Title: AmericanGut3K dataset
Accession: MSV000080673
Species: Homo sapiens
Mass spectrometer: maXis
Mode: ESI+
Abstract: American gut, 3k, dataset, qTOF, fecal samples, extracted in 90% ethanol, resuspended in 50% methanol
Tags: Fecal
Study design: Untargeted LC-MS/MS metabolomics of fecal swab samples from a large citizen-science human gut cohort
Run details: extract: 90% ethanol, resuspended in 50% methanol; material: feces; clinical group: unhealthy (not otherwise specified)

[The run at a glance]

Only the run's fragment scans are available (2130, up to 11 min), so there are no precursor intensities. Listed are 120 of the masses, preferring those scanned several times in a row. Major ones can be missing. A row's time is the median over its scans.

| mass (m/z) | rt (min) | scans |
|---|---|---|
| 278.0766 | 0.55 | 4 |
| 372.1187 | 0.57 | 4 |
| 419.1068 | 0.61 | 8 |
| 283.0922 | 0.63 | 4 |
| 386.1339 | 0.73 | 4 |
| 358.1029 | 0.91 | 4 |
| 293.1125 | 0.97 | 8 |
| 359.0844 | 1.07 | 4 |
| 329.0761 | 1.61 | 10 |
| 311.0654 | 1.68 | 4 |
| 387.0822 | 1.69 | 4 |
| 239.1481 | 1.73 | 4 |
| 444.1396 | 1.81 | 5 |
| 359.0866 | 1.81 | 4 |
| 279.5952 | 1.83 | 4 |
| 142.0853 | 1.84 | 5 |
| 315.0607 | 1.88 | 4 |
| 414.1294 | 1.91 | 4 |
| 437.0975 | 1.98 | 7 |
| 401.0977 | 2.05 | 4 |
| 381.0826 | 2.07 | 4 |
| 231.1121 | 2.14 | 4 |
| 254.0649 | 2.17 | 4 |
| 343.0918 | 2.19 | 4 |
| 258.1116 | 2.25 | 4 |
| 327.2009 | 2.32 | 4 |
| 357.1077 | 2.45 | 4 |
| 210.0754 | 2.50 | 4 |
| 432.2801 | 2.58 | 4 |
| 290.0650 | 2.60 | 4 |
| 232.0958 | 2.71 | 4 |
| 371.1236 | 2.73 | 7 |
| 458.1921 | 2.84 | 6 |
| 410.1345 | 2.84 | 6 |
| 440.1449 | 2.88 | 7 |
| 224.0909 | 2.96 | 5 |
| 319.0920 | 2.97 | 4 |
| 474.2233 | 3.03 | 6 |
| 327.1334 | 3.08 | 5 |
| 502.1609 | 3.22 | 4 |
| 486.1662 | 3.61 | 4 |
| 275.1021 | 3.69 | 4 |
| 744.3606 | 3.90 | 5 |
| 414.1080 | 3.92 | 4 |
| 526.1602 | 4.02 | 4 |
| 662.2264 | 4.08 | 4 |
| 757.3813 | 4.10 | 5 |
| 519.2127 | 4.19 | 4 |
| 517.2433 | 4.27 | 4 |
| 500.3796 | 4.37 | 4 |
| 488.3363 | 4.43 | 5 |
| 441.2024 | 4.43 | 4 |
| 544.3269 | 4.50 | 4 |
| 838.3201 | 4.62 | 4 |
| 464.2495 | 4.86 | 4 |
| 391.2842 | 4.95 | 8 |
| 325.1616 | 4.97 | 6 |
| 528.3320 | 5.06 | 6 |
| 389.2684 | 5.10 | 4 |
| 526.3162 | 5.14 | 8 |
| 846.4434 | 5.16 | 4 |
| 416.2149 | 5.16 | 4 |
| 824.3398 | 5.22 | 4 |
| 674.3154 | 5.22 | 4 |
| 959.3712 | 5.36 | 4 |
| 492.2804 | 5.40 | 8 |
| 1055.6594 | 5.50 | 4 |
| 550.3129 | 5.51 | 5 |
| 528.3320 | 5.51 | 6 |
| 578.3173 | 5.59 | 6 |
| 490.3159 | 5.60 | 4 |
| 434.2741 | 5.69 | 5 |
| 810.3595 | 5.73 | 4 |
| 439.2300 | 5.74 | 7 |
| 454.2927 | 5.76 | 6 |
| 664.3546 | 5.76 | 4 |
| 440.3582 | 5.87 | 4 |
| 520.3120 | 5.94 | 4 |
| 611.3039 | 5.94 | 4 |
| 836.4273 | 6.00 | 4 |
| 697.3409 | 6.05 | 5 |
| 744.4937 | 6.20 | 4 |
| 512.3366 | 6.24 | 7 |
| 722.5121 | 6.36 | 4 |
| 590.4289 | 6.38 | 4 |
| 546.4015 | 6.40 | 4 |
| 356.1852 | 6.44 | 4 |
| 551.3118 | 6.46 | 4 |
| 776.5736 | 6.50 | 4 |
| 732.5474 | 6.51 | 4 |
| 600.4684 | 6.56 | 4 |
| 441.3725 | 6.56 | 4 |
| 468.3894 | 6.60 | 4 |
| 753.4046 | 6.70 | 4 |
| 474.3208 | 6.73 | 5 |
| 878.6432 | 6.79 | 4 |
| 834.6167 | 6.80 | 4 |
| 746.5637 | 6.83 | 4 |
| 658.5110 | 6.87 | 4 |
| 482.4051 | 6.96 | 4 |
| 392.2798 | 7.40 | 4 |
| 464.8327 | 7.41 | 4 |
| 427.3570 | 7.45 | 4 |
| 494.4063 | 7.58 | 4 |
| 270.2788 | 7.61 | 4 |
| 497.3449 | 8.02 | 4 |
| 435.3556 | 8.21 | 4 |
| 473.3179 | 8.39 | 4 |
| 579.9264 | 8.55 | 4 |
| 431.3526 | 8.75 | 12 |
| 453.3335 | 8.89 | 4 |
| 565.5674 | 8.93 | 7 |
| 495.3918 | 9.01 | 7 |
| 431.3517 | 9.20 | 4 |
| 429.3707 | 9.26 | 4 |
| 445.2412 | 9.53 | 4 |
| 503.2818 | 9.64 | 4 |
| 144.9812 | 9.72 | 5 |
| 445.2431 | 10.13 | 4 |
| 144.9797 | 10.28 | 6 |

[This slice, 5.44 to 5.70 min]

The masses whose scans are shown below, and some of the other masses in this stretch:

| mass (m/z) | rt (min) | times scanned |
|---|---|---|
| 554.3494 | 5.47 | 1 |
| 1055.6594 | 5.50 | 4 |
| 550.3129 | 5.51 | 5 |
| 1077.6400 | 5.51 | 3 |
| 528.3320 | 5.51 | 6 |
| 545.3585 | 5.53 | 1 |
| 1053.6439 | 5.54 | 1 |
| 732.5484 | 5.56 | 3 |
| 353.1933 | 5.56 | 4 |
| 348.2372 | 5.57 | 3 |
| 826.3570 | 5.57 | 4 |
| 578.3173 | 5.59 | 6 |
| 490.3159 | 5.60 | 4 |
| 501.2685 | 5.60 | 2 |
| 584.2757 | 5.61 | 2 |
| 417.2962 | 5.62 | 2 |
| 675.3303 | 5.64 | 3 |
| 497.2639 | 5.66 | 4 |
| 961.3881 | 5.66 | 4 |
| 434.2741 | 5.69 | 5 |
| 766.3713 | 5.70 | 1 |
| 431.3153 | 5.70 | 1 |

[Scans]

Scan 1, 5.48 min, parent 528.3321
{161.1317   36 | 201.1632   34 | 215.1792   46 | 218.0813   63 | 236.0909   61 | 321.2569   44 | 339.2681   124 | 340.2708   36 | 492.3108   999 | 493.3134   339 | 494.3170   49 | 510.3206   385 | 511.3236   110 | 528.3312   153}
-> Ion formula C31H46NO6+; adduct and structure open. (p = 1.00).
Peak assignments: m/z 528.3312 C31H46NO6+ (precursor); m/z 510.3206 C31H44NO5+ (H2O lost); m/z 492.3108 C31H42NO4+ (2 H2O lost); m/z 339.2681 C24H35O+; m/z 321.2569 C24H33+; m/z 236.0909 C12H14NO4+; m/z 218.0813 C12H12NO3+; m/z 215.1792 C16H23+

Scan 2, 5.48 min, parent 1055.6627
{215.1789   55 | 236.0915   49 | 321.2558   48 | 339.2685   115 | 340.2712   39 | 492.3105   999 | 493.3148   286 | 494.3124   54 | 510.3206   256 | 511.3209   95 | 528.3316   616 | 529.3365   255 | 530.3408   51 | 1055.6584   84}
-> Ion formula C62H91N2O12+; adduct and structure open. (p = 0.92).
Peak assignments: m/z 1055.6584 C62H91N2O12+ (precursor); m/z 510.3206 C31H44NO5+; m/z 492.3105 C31H42NO4+; m/z 339.2685 C24H35O+; m/z 321.2558 C24H33+; m/z 236.0915 C12H14NO4+; m/z 215.1789 C16H23+

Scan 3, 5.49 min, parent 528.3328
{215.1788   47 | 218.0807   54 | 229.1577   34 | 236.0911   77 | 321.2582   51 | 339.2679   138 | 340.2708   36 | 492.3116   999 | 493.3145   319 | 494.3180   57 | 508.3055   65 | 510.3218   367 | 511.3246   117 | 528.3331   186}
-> Ion formula C31H46NO6+; adduct and structure open. (p = 1.00). Likely class: Steroids and steroid derivatives.
Peak assignments: m/z 528.3331 C31H46NO6+ (precursor); m/z 510.3218 C31H44NO5+ (H2O lost); m/z 492.3116 C31H42NO4+ (2 H2O lost); m/z 339.2679 C24H35O+; m/z 321.2582 C24H33+; m/z 236.0911 C12H14NO4+; m/z 218.0807 C12H12NO3+; m/z 215.1788 C16H23+

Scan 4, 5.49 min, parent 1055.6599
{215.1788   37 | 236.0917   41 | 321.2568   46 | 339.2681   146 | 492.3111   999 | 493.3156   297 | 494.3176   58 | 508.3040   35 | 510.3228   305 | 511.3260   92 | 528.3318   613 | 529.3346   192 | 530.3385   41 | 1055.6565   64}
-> Ion formula C62H91N2O12+; adduct and structure open. (p = 0.92).
Peak assignments: m/z 1055.6565 C62H91N2O12+ (precursor); m/z 492.3111 C31H42NO4+; m/z 339.2681 C24H35O+; m/z 321.2568 C24H33+; m/z 236.0917 C12H14NO4+

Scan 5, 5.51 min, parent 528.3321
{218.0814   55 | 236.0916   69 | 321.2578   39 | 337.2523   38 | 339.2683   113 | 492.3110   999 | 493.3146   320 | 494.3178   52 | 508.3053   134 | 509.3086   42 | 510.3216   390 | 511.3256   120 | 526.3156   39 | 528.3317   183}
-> Ion formula C31H46NO6+; adduct and structure open. (p = 1.00). Likely class: Steroids and steroid derivatives.
Peak assignments: m/z 528.3317 C31H46NO6+ (precursor); m/z 510.3216 C31H44NO5+ (H2O lost); m/z 492.3110 C31H42NO4+ (2 H2O lost); m/z 339.2683 C24H35O+; m/z 236.0916 C12H14NO4+; m/z 218.0814 C12H12NO3+

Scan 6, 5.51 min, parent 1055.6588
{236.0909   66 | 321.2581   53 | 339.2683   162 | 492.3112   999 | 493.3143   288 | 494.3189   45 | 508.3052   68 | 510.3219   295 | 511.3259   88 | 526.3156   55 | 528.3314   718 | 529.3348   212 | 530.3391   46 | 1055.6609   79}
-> Ion formula C62H91N2O12+; adduct and structure open. (p = 0.92).
Peak assignments: m/z 1055.6609 C62H91N2O12+ (precursor); m/z 510.3219 C31H44NO5+; m/z 508.3052 C31H42NO5+; m/z 492.3112 C31H42NO4+; m/z 339.2683 C24H35O+; m/z 321.2581 C24H33+; m/z 236.0909 C12H14NO4+

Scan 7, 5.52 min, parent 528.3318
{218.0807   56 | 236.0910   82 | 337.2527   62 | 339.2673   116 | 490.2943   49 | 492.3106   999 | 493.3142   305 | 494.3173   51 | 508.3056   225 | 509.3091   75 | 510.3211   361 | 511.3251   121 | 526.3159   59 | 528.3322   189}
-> C31H46NO6+; most likely C31H45NO6 as [M+H]+. No structure assigned. (p = 0.99). Likely class: Steroids and steroid derivatives.
Candidates for C31H45NO6 [M+H]+, with the chance of each: CC(CCC(=O)Nc1ccc(O)c(C(=O)O)c1)C1CCC2C3CCC4CC(O)CCC4(C)C3CC(O)C12C (in silico): 12%; CC(CCC(=O)Nc1ccc(O)c(C(=O)O)c1)C1CCC2C3C(O)CC4CC(O)CCC4(C)C3CCC12C: 7%; other: 81%
Peak assignments: m/z 528.3322 C31H46NO6+ (precursor); m/z 510.3211 C31H44NO5+ (H2O lost); m/z 492.3106 C31H42NO4+ (2 H2O lost); m/z 339.2673 C24H35O+; m/z 337.2527 C24H33O+; m/z 236.0910 C12H14NO4+; m/z 218.0807 C12H12NO3+

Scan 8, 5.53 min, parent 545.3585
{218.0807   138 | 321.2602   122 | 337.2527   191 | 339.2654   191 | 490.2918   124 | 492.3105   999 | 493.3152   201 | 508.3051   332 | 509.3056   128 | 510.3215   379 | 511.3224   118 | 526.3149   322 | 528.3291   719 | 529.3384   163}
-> Comes out with scan 7, and together they fit one molecule, C31H45NO6, as [M+H]+ there and [M+NH4]+ here. That would make the ion C31H49N2O6+.
Candidates for C31H45NO6 [M+NH4]+, with the chance of each: CC(CCC(=O)Nc1ccc(O)c(C(=O)O)c1)C1CCC2C3C(O)CC4CC(O)CCC4(C)C3CCC12C: 18%; CC(CCC(=O)Nc1cccc(C(=O)O)c1)C1CCC2C3C(O)CC4CC(O)CCC4(C)C3CC(O)C12C: 4%; other: 78%
Peak assignments: m/z 529.3384 C31H47NO6+•; m/z 528.3291 C31H46NO6+ (NH3 lost); m/z 510.3215 C31H44NO5+ (H2O + NH3 lost); m/z 492.3105 C31H42NO4+ (2 H2O + NH3 lost); m/z 337.2527 C24H33O+; m/z 218.0807 C12H12NO3+

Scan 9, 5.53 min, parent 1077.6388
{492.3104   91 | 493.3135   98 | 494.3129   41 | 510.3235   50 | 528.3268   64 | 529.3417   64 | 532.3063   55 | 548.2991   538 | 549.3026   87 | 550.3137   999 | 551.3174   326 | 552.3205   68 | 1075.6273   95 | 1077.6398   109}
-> Elutes with scan 7, and together they fit one molecule, C31H45NO6, as [M+H]+ there and [2M+Na]+ here. That would make the ion C62H90N2NaO12+.

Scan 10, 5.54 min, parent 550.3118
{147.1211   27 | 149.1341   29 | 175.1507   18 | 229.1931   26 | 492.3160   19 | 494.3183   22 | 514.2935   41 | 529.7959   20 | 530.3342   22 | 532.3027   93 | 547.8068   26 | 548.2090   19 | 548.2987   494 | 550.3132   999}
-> Appears at about the same time as scan 7, and together they fit one molecule, C31H45NO6, as [M+H]+ there and [M+Na]+ here. That would make the ion C31H45NNaO6+.

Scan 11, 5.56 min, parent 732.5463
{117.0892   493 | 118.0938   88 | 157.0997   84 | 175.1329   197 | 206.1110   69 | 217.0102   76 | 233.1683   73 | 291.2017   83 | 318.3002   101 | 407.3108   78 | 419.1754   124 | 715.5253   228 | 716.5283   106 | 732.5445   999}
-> Ion formula probably C36H78NO13+.

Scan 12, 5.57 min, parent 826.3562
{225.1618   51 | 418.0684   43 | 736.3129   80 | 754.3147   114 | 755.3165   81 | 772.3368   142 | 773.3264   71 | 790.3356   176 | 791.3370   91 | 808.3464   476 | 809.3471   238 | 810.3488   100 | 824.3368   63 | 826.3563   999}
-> Precursor loses H2O to 808.3464, 2 H2O to 790.3356. No formula scored well. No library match.

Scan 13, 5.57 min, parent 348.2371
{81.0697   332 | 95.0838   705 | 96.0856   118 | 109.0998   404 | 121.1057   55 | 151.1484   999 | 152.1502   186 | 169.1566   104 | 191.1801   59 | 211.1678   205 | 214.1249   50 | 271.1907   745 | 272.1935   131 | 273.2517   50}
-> C17H34NO6+; most likely C17H30O6 as [M+NH4]+. No structure assigned. This scan alone may not settle the call. (p = 0.86).
Peak assignments: m/z 271.1907 C15H27O4+ (C2H7NO2 lost); m/z 211.1678 C13H23O2+; m/z 191.1801 C14H23+; m/z 151.1484 C11H19+; m/z 81.0697 C6H9+

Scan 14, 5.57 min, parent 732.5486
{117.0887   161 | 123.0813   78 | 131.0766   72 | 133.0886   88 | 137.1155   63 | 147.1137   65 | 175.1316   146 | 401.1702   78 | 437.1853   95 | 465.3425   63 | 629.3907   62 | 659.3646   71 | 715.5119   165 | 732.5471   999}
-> Ion formula probably C36H78NO13+. This scan alone may not settle the call.

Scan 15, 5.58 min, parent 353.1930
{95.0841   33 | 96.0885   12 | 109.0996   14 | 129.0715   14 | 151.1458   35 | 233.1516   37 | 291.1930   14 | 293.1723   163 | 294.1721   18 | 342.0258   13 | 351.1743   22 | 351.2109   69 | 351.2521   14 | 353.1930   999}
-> Comes out with scan 13, and the two masses fit one molecule, C17H30O6, as [M+NH4]+ there and [M+Na]+ here. The ion is then C17H30NaO6+.
Peak assignments: m/z 353.1930 C17H30NaO6+ (precursor); m/z 293.1723 C15H26NaO4+ (C2H4O2 lost); m/z 291.1930 C16H28NaO3+ (CH2O3 lost)

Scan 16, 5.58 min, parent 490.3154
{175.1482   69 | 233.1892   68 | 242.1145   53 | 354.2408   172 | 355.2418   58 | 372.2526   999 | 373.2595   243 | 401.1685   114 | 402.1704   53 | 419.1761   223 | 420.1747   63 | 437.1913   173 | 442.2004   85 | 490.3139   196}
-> Ion formula probably C28H44NO6+. (p = 0.80).
Peak assignments: m/z 490.3139 C28H44NO6+ (precursor); m/z 373.2595 C20H37O6+; m/z 372.2526 C23H34NO3+; m/z 354.2408 C23H32NO2+; m/z 233.1892 C16H25O+; m/z 175.1482 C13H19+

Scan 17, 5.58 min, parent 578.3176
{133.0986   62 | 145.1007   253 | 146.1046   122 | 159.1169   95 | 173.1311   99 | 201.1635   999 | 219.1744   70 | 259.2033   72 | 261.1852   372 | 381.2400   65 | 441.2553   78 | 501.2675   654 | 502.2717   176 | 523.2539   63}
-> Ion formula probably C27H48NO12+. (p = 0.67).
Peak assignments: m/z 501.2675 C25H41O10+ (C2H7NO2 lost); m/z 381.2400 C25H33O3+; m/z 261.1852 C17H25O2+; m/z 219.1744 C15H23O+; m/z 201.1635 C15H21+; m/z 173.1311 C13H17+; m/z 159.1169 C12H15+; m/z 145.1007 C11H13+

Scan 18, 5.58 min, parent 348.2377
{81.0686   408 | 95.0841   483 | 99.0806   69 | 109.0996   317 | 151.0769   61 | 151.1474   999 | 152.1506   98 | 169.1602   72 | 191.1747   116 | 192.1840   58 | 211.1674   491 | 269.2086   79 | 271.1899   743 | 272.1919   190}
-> Ion formula C17H34NO6+; adduct and structure open. This scan alone may not settle the call.

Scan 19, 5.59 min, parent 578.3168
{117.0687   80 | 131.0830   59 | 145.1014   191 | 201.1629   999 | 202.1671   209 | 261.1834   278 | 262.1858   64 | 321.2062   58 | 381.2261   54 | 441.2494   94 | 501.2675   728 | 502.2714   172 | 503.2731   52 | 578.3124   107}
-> Ion formula probably C27H48NO12+. (p = 0.67).
Peak assignments: m/z 578.3124 C27H48NO12+ (precursor); m/z 501.2675 C25H41O10+ (C2H7NO2 lost); m/z 441.2494 C23H37O8+; m/z 381.2261 C21H33O6+; m/z 321.2062 C19H29O4+; m/z 261.1834 C17H25O2+; m/z 201.1629 C15H21+; m/z 145.1014 C11H13+; m/z 117.0687 C9H9+

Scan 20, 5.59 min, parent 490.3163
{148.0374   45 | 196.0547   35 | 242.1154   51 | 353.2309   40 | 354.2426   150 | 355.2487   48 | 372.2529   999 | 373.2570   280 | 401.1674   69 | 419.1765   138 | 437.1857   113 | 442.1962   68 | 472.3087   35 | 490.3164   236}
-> Ion formula probably C28H44NO6+. (p = 0.80).
Peak assignments: m/z 490.3164 C28H44NO6+ (precursor); m/z 372.2529 C23H34NO3+; m/z 354.2426 C23H32NO2+

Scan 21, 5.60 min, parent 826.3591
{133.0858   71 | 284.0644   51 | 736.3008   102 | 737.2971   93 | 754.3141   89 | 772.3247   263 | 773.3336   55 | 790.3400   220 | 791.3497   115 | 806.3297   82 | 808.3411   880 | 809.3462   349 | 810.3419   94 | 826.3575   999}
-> Precursor loses 2 H2O to 790.3400, 3 H2O to 772.3247. No formula scored well. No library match.

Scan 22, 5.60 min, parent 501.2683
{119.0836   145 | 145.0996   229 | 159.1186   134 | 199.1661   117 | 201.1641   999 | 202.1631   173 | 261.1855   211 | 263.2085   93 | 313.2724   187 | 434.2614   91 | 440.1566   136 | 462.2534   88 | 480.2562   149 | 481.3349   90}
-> Ion formula probably C25H41O10+. (p = 0.57).
Peak assignments: m/z 313.2724 C19H37O3+; m/z 261.1855 C17H25O2+; m/z 201.1641 C15H21+

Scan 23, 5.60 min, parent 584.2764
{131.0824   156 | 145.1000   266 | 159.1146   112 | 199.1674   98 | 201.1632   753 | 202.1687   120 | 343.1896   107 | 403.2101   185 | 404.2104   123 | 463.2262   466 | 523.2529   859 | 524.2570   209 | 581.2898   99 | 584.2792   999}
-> Ion formula probably C27H44NaO12+. What was isolated is the M+1 isotope of that ion. (p = 0.69)

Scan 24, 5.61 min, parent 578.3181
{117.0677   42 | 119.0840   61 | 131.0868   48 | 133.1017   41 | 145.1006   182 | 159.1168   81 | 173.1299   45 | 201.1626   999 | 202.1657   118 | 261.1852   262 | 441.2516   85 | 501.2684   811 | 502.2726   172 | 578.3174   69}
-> Ion formula probably C27H48NO12+. (p = 0.67).
Peak assignments: m/z 578.3174 C27H48NO12+ (precursor); m/z 501.2684 C25H41O10+ (C2H7NO2 lost); m/z 261.1852 C17H25O2+; m/z 201.1626 C15H21+; m/z 159.1168 C12H15+; m/z 145.1006 C11H13+; m/z 133.1017 C10H13+

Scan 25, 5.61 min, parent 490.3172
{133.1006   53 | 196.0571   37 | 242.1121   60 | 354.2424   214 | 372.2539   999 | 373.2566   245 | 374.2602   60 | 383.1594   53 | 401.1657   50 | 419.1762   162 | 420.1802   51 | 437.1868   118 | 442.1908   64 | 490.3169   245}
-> Ion formula probably C28H44NO6+. (p = 0.80).
Peak assignments: m/z 490.3169 C28H44NO6+ (precursor); m/z 372.2539 C23H34NO3+; m/z 354.2424 C23H32NO2+; m/z 133.1006 C10H13+

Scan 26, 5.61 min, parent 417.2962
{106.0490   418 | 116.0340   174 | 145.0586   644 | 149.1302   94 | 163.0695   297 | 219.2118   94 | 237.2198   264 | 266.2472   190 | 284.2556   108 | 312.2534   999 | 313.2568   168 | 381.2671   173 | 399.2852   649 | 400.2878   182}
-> C21H41N2O6+; most likely C21H40N2O6 as [M+H]+. No structure assigned. (p = 0.95). Likely class: Carboxylic acids and derivatives.
Candidates for C21H40N2O6 [M+H]+, with the chance of each: CCCCCCCCCCCCCC(O)CC(=O)NCC(=O)NC(CO)C(=O)O (in silico): 20%; CC(C)CCCCCCCCCCC(O)CC(=O)NCC(=O)NC(CO)C(=O)O (in silico): 4%; other: 76%
Peak assignments: m/z 399.2852 C21H39N2O5+ (H2O lost); m/z 312.2534 C18H34NO3+; m/z 266.2472 C17H32NO+; m/z 237.2198 C16H29O+; m/z 116.0340 C4H6NO3+; m/z 106.0490 C3H8NO3+

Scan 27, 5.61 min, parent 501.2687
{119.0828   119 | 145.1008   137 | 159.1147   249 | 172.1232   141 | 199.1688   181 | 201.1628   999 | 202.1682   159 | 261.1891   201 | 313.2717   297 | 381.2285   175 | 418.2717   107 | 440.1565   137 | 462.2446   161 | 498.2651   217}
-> Ion formula probably C25H41O10+. This scan alone may not settle the call. (p = 0.82).
Peak assignments: m/z 462.2446 C22H38O10+•; m/z 381.2285 C21H33O6+; m/z 313.2717 C19H37O3+; m/z 201.1628 C15H21+; m/z 199.1688 C12H23O2+; m/z 172.1232 C13H16+•; m/z 145.1008 C11H13+

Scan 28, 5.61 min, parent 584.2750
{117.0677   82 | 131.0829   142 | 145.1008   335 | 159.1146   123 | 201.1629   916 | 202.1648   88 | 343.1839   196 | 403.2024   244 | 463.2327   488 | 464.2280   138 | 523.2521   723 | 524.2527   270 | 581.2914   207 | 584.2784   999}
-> Ion formula probably C27H44NaO12+. What was isolated is the M+1 isotope of that ion. (p = 0.74)

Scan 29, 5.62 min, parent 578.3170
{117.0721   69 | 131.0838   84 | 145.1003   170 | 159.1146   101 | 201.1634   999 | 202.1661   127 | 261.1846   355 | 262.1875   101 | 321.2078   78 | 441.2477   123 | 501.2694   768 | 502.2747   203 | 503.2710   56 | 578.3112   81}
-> Ion formula probably C27H48NO12+. (p = 0.67).
Peak assignments: m/z 578.3112 C27H48NO12+ (precursor); m/z 501.2694 C25H41O10+ (C2H7NO2 lost); m/z 441.2477 C23H37O8+; m/z 261.1846 C17H25O2+; m/z 201.1634 C15H21+; m/z 145.1003 C11H13+

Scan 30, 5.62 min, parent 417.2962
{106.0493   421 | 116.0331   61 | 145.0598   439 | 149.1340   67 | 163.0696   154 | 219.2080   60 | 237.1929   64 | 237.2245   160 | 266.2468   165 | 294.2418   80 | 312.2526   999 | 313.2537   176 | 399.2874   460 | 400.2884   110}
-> C21H41N2O6+; most likely C21H40N2O6 as [M+H]+. No structure assigned. This scan alone may not settle the call. (p = 0.85).
Candidates for C21H40N2O6 [M+H]+, with the chance of each: CCCCCCCCCCCCCC(O)CC(=O)NCC(=O)NC(CO)C(=O)O (in silico): 13%; CC(C)CCCCCCCCCCC(O)CC(=O)NCC(=O)NC(CO)C(=O)O (in silico): 3%; other: 84%
Peak assignments: m/z 312.2526 C18H34NO3+; m/z 294.2418 C18H32NO2+; m/z 266.2468 C17H32NO+; m/z 145.0598 C5H9N2O3+; m/z 116.0331 C4H6NO3+; m/z 106.0493 C3H8NO3+

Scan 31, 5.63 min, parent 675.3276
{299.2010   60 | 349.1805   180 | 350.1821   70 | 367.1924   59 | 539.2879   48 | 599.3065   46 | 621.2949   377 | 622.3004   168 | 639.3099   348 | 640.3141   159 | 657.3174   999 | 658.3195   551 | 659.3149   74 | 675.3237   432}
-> Precursor loses H2O to 657.3174, 3 H2O to 621.2949. Ranked ion formulas (unconfirmed): C34H53NaO10P+ 0.12. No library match.

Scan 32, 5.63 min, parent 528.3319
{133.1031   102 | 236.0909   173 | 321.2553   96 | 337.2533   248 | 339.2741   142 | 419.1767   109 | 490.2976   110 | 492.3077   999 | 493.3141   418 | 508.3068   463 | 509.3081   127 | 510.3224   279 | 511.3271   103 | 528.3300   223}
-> Ion formula probably C31H46NO6+. (p = 0.57).
Peak assignments: m/z 528.3300 C31H46NO6+ (precursor); m/z 510.3224 C31H44NO5+ (H2O lost); m/z 492.3077 C31H42NO4+ (2 H2O lost); m/z 337.2533 C24H33O+; m/z 321.2553 C24H33+; m/z 236.0909 C12H14NO4+

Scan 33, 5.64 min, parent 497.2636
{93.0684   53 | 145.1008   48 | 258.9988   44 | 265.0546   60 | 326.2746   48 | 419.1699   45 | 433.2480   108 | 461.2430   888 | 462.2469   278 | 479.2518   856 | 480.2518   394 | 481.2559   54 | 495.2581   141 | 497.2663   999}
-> Precursor loses H2O to 479.2518, 2 H2O to 461.2430, CH2O2 + H2O to 433.2480. Fragments with one fitting formula: 145.1008 C11H13+. No formula scored well. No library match.

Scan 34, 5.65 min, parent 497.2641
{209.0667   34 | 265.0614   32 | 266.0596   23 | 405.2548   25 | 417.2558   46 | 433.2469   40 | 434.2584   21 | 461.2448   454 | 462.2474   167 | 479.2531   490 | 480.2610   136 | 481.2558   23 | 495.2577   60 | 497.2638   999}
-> The ion is best explained as C28H37N2O6+.
Peak assignments: m/z 480.2610 C28H36N2O5+•; m/z 479.2531 C28H35N2O5+ (H2O lost); m/z 461.2448 C28H33N2O4+ (2 H2O lost); m/z 433.2469 C27H33N2O3+ (CH2O2 + H2O lost); m/z 405.2548 C26H33N2O2+ (C2H4O4 lost); m/z 265.0614 C15H9N2O3+

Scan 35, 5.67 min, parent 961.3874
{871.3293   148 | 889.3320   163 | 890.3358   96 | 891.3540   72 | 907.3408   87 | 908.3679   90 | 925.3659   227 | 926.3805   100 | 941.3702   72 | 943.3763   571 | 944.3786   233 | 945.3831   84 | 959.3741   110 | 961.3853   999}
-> Precursor loses H2O to 943.3763, 2 H2O to 925.3659. No formula scored well. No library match.

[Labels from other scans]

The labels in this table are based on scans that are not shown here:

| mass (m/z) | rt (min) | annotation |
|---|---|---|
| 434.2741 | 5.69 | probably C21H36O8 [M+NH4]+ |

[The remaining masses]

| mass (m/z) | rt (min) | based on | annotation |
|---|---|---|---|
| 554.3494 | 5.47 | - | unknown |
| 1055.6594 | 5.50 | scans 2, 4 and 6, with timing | probably [2M+H]+ of the molecule that gives 528.3320 (C31H45NO6) |
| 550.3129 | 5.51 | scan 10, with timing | probably [M+Na]+ of the molecule that gives 528.3320 (C31H45NO6) |
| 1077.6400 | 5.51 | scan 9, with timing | probably [2M+Na]+ of the molecule that gives 528.3320 (C31H45NO6) |
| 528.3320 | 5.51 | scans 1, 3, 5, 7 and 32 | probably C31H45NO6 [M+H]+ |
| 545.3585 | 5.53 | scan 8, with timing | probably [M+NH4]+ of the molecule that gives 528.3320 (C31H45NO6) |
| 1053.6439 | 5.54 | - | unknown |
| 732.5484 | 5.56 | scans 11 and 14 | tentatively C36H78NO13+ |
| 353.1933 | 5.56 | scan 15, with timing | probably [M+Na]+ of the molecule that gives 348.2372 (C17H30O6) |
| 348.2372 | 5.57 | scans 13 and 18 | probably C17H30O6 [M+NH4]+ |
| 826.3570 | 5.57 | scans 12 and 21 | unknown |
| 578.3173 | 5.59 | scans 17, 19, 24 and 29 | tentatively C27H48NO12+ |
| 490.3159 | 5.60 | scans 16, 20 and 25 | tentatively C28H44NO6+ |
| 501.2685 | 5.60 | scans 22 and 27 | tentatively C25H41O10+ |
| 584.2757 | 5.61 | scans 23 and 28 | perhaps an isotope peak of C27H44NaO12+ |
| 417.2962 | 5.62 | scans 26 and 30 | probably C21H40N2O6 [M+H]+ |
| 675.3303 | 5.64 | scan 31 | unknown |
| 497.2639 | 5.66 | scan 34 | C28H37N2O6+ |
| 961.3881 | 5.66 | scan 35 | unknown |
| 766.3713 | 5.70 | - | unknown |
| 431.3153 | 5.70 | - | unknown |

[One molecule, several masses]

- At 5.51 min, 5 masses probably come from one molecule, C31H45NO6: 528.3320 [M+H]+, 550.3129 [M+Na]+, 545.3585 [M+NH4]+, 1055.6594 [2M+H]+ and 1077.6400 [2M+Na]+.
- At 5.57 min, 2 masses probably come from one molecule, C17H30O6: 348.2372 [M+NH4]+ and 353.1933 [M+Na]+.